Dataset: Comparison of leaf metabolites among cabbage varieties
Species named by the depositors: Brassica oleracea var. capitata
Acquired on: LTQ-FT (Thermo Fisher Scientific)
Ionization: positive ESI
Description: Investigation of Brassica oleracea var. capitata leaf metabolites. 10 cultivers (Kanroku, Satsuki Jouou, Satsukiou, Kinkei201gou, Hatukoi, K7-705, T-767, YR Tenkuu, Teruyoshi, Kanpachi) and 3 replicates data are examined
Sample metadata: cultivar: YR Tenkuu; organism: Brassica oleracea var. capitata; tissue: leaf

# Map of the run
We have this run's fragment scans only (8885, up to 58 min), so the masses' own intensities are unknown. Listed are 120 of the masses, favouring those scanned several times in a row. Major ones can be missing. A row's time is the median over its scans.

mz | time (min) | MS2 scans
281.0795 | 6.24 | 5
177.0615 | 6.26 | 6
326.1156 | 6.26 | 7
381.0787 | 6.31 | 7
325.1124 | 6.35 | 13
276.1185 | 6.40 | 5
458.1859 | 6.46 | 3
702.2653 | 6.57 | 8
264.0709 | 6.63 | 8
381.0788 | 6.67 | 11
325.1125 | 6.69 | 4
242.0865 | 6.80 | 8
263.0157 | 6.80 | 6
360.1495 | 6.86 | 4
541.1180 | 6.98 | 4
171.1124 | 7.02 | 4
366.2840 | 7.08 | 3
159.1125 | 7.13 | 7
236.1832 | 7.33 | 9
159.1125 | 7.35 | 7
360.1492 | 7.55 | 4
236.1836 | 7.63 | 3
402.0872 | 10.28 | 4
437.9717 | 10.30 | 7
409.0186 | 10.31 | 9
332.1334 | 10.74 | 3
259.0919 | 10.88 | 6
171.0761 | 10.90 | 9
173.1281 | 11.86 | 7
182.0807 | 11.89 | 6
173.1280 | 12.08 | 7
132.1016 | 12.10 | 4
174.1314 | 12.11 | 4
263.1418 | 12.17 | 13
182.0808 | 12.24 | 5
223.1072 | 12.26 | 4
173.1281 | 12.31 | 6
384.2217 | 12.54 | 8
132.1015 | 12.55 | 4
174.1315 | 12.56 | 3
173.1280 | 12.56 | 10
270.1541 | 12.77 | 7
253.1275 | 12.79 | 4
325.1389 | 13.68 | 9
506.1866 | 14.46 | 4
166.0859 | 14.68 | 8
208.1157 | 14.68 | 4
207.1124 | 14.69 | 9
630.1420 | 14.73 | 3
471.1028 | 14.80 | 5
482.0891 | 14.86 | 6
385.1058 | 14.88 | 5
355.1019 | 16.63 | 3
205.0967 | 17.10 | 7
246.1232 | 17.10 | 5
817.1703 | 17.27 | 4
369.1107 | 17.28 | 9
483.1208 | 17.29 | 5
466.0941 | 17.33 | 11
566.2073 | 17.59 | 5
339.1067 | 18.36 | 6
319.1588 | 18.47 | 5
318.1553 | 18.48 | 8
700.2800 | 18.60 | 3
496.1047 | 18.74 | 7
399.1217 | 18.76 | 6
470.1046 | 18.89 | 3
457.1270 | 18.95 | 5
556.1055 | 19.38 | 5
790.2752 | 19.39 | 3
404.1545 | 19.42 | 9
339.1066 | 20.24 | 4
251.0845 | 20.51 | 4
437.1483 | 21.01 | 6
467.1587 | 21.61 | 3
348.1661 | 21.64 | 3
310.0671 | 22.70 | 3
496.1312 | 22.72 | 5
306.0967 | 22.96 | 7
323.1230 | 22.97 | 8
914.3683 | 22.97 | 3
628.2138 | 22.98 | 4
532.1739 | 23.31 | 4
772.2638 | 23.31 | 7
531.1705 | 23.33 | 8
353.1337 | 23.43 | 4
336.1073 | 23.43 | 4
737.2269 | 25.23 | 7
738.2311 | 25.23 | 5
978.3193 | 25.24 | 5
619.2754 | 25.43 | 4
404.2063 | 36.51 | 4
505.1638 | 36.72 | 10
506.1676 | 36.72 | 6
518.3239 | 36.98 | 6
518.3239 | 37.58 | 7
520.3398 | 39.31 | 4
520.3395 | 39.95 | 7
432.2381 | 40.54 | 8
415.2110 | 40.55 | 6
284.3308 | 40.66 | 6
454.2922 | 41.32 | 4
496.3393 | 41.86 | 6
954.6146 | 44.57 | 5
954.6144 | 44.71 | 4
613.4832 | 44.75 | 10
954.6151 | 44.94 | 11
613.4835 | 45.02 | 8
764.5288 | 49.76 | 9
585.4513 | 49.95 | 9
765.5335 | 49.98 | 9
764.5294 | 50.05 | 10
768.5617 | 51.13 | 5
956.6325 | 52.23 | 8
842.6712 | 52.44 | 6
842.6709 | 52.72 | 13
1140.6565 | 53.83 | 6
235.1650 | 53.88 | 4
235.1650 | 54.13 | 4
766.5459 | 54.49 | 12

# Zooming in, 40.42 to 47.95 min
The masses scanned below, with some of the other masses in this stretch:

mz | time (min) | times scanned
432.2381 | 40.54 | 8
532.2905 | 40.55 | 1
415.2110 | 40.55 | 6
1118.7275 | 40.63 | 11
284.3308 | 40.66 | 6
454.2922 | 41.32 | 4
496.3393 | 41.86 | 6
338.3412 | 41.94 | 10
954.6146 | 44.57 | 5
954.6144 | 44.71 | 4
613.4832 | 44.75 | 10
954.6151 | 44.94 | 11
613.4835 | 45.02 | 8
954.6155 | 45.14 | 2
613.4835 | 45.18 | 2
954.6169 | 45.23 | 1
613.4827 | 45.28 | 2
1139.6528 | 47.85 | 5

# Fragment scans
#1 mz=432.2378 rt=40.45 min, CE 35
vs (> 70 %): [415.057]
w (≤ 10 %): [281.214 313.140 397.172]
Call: Ion formula probably C24H34NO6+. A better scan would help confirm this. Much of the strong signal is not assigned to this ion.

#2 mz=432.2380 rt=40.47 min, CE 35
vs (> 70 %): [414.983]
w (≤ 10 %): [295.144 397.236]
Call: Ion formula probably C24H34NO6+. A better scan would help confirm this. Much of the strong signal is not assigned to this ion.

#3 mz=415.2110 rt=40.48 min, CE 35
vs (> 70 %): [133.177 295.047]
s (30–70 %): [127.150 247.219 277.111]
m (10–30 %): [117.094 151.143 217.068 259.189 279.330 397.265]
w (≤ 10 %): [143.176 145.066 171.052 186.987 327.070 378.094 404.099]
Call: Ion formula probably C24H31O6+. Another ion of the same compound would help confirm this. Much of the strong signal is not assigned to this ion.

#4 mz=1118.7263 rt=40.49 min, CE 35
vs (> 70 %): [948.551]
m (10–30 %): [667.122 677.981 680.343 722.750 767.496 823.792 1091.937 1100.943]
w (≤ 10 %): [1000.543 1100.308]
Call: Ion formula probably C60H96N9O11+. Another ion of the same compound would help confirm this.

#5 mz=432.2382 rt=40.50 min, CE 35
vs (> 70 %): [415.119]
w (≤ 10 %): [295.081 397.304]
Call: Ion formula probably C24H34NO6+. A better scan would help confirm this. Much of the strong signal is not assigned to this ion.

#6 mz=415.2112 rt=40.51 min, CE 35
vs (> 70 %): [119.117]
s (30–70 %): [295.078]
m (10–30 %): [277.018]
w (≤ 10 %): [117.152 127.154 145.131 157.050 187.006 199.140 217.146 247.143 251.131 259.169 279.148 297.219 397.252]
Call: Ion formula probably C24H31O6+. Another ion of the same compound would help confirm this. Much of the strong signal is not assigned to this ion.

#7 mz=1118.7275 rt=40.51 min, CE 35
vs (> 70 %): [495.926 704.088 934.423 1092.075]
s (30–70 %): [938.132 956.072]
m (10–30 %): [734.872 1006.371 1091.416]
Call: Ion formula probably C60H96N9O11+. Another ion of the same compound would help confirm this. Much of the strong signal is not assigned to this ion.

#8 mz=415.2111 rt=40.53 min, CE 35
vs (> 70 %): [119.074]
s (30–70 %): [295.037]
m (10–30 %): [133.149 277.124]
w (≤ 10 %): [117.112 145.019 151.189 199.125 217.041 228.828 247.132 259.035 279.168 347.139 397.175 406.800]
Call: Ion formula probably C24H31O6+. Another ion of the same compound would help confirm this. Much of the strong signal is not assigned to this ion.

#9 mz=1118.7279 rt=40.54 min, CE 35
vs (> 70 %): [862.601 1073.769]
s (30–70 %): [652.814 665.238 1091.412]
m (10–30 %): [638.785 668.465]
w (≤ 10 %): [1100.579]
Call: Ion formula probably C60H96N9O11+. Another ion of the same compound would help confirm this. Much of the strong signal is not assigned to this ion.

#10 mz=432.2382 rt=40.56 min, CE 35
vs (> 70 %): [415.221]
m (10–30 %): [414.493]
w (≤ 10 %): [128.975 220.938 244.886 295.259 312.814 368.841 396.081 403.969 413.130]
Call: Ion formula probably C24H34NO6+. A better scan would help confirm this. Much of the strong signal is not assigned to this ion.

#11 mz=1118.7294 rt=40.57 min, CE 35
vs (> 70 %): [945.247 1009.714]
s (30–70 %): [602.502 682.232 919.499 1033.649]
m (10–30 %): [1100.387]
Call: Ion formula probably C60H96N9O11+. Another ion of the same compound would help confirm this.
Annotated peaks: 919.499 C47H67N8O11+

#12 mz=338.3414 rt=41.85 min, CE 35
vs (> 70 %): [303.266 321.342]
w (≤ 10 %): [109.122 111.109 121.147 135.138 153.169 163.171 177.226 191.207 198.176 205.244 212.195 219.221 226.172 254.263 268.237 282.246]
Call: Ion formula probably C22H44NO+. A better scan would help confirm this.

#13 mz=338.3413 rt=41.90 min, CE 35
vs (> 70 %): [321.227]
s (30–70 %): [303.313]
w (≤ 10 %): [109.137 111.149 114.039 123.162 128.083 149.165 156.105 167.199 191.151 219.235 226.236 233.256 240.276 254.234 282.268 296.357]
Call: Ion formula probably C22H44NO+. A better scan would help confirm this. Much of the strong signal is not assigned to this ion.

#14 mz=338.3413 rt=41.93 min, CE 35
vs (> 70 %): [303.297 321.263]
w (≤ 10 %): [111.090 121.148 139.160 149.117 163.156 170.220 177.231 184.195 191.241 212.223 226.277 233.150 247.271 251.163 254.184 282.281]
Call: Ion formula probably C22H44NO+. A better scan would help confirm this. Much of the strong signal is not assigned to this ion.

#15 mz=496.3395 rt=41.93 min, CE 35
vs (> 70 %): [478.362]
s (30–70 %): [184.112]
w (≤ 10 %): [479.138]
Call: Ion formula probably C24H51NO7P+. A better scan would help confirm this. Much of the strong signal is not assigned to this ion.

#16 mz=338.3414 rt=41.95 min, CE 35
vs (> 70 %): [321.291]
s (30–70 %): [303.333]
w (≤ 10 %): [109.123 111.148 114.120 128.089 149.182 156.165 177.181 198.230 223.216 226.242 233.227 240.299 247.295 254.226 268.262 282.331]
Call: Ion formula probably C22H44NO+. A better scan would help confirm this. Much of the strong signal is not assigned to this ion.

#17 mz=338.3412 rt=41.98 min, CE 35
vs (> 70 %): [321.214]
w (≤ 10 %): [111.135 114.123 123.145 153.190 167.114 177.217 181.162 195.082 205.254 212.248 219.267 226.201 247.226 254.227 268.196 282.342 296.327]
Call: Ion formula probably C22H44NO+. A better scan would help confirm this. Much of the strong signal is not assigned to this ion.

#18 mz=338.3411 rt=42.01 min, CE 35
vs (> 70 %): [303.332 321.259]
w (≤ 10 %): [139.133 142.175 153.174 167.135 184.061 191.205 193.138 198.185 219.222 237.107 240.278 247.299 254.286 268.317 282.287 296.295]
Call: Ion formula probably C22H44NO+. A better scan would help confirm this. Much of the strong signal is not assigned to this ion.

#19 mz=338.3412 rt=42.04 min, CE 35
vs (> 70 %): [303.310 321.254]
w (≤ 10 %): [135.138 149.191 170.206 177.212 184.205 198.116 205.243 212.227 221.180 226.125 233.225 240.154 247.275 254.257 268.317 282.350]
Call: Ion formula probably C22H44NO+. A better scan would help confirm this. Much of the strong signal is not assigned to this ion.

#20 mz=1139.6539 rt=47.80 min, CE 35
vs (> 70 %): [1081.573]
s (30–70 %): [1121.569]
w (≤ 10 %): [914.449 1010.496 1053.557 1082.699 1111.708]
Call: [M+K]+ of C60H92N8O11; a weak lead is Aureobasidin A, CCC(C)C1NC(=O)C2CCCN2C(=O)C(Cc2ccccc2)N(C)C(=O)C(Cc2ccccc2)NC(=O)C(C(C)C)N(C)C(=O)C(C(C)CC)OC(=O)C(C(C)(C)O)N(C)C(=O)C(CC(C)C)NC(=O)C(C(C)C)N(C)C1=O or something close to it. Another ion of the same compound would help confirm this.
Annotated peaks: 1010.496 C52H73KN7O11+; 1081.573 C56H82KN8O11+ loss of C4H10

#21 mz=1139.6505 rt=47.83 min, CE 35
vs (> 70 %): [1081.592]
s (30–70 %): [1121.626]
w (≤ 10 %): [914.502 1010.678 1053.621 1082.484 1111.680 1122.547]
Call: Likely Aureobasidin A, CCC(C)C1NC(=O)C2CCCN2C(=O)C(Cc2ccccc2)N(C)C(=O)C(Cc2ccccc2)NC(=O)C(C(C)C)N(C)C(=O)C(C(C)CC)OC(=O)C(C(C)(C)O)N(C)C(=O)C(CC(C)C)NC(=O)C(C(C)C)N(C)C1=O or a close isomer (C60H92N8O11, [M+K]+). Another ion of the same compound would help confirm this.
Annotated peaks: 1081.592 C58H86KN6O11+ loss of C2H6N2

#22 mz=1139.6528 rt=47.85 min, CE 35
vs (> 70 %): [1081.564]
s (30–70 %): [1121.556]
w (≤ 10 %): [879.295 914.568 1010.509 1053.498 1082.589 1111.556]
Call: [M+K]+ of C60H92N8O11; a weak lead is Aureobasidin A, CCC(C)C1NC(=O)C2CCCN2C(=O)C(Cc2ccccc2)N(C)C(=O)C(Cc2ccccc2)NC(=O)C(C(C)C)N(C)C(=O)C(C(C)CC)OC(=O)C(C(C)(C)O)N(C)C(=O)C(CC(C)C)NC(=O)C(C(C)C)N(C)C1=O or something close to it. Another ion of the same compound would help confirm this.
Annotated peaks: 1081.564 C56H82KN8O11+ loss of C4H10

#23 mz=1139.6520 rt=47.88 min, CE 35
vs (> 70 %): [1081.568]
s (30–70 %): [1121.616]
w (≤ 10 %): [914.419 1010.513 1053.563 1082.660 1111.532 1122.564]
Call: [M+K]+ of C60H92N8O11; a weak lead is Aureobasidin A, CCC(C)C1NC(=O)C2CCCN2C(=O)C(Cc2ccccc2)N(C)C(=O)C(Cc2ccccc2)NC(=O)C(C(C)C)N(C)C(=O)C(C(C)CC)OC(=O)C(C(C)(C)O)N(C)C(=O)C(CC(C)C)NC(=O)C(C(C)C)N(C)C1=O or something close to it. Another ion of the same compound would help confirm this.
Annotated peaks: 1081.568 C56H82KN8O11+ loss of C4H10

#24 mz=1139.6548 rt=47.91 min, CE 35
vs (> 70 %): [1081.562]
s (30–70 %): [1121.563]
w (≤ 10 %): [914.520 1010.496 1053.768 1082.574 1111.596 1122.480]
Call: Ion formula probably C60H92KN8O11+. Another ion of the same compound would help confirm this. Much of the strong signal is not assigned to this ion.

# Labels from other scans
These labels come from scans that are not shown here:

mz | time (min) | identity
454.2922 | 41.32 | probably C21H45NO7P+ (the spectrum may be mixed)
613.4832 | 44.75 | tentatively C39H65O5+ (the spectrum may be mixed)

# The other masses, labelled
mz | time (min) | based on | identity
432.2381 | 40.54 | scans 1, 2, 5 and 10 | tentatively C24H34NO6+ (the spectrum may be mixed)
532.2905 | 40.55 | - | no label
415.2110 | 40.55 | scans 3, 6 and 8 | tentatively C24H31O6+ (the spectrum may be mixed)
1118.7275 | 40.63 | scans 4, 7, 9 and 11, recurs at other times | tentatively C60H96N9O11+ (perhaps background, or a peak's tail)
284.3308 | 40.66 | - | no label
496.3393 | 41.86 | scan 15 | tentatively C24H51NO7P+ (the spectrum may be mixed)
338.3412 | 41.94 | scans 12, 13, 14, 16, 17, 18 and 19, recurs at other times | tentatively C22H44NO+ (perhaps background, or a peak's tail)
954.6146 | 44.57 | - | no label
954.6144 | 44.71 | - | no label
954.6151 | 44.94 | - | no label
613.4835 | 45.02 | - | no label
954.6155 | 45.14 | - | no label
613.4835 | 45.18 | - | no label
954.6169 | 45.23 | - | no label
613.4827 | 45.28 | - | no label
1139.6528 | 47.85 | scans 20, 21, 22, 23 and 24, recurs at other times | likely Aureobasidin A or an isomer, C60H92N8O11 [M+K]+ (perhaps background, or a peak's tail)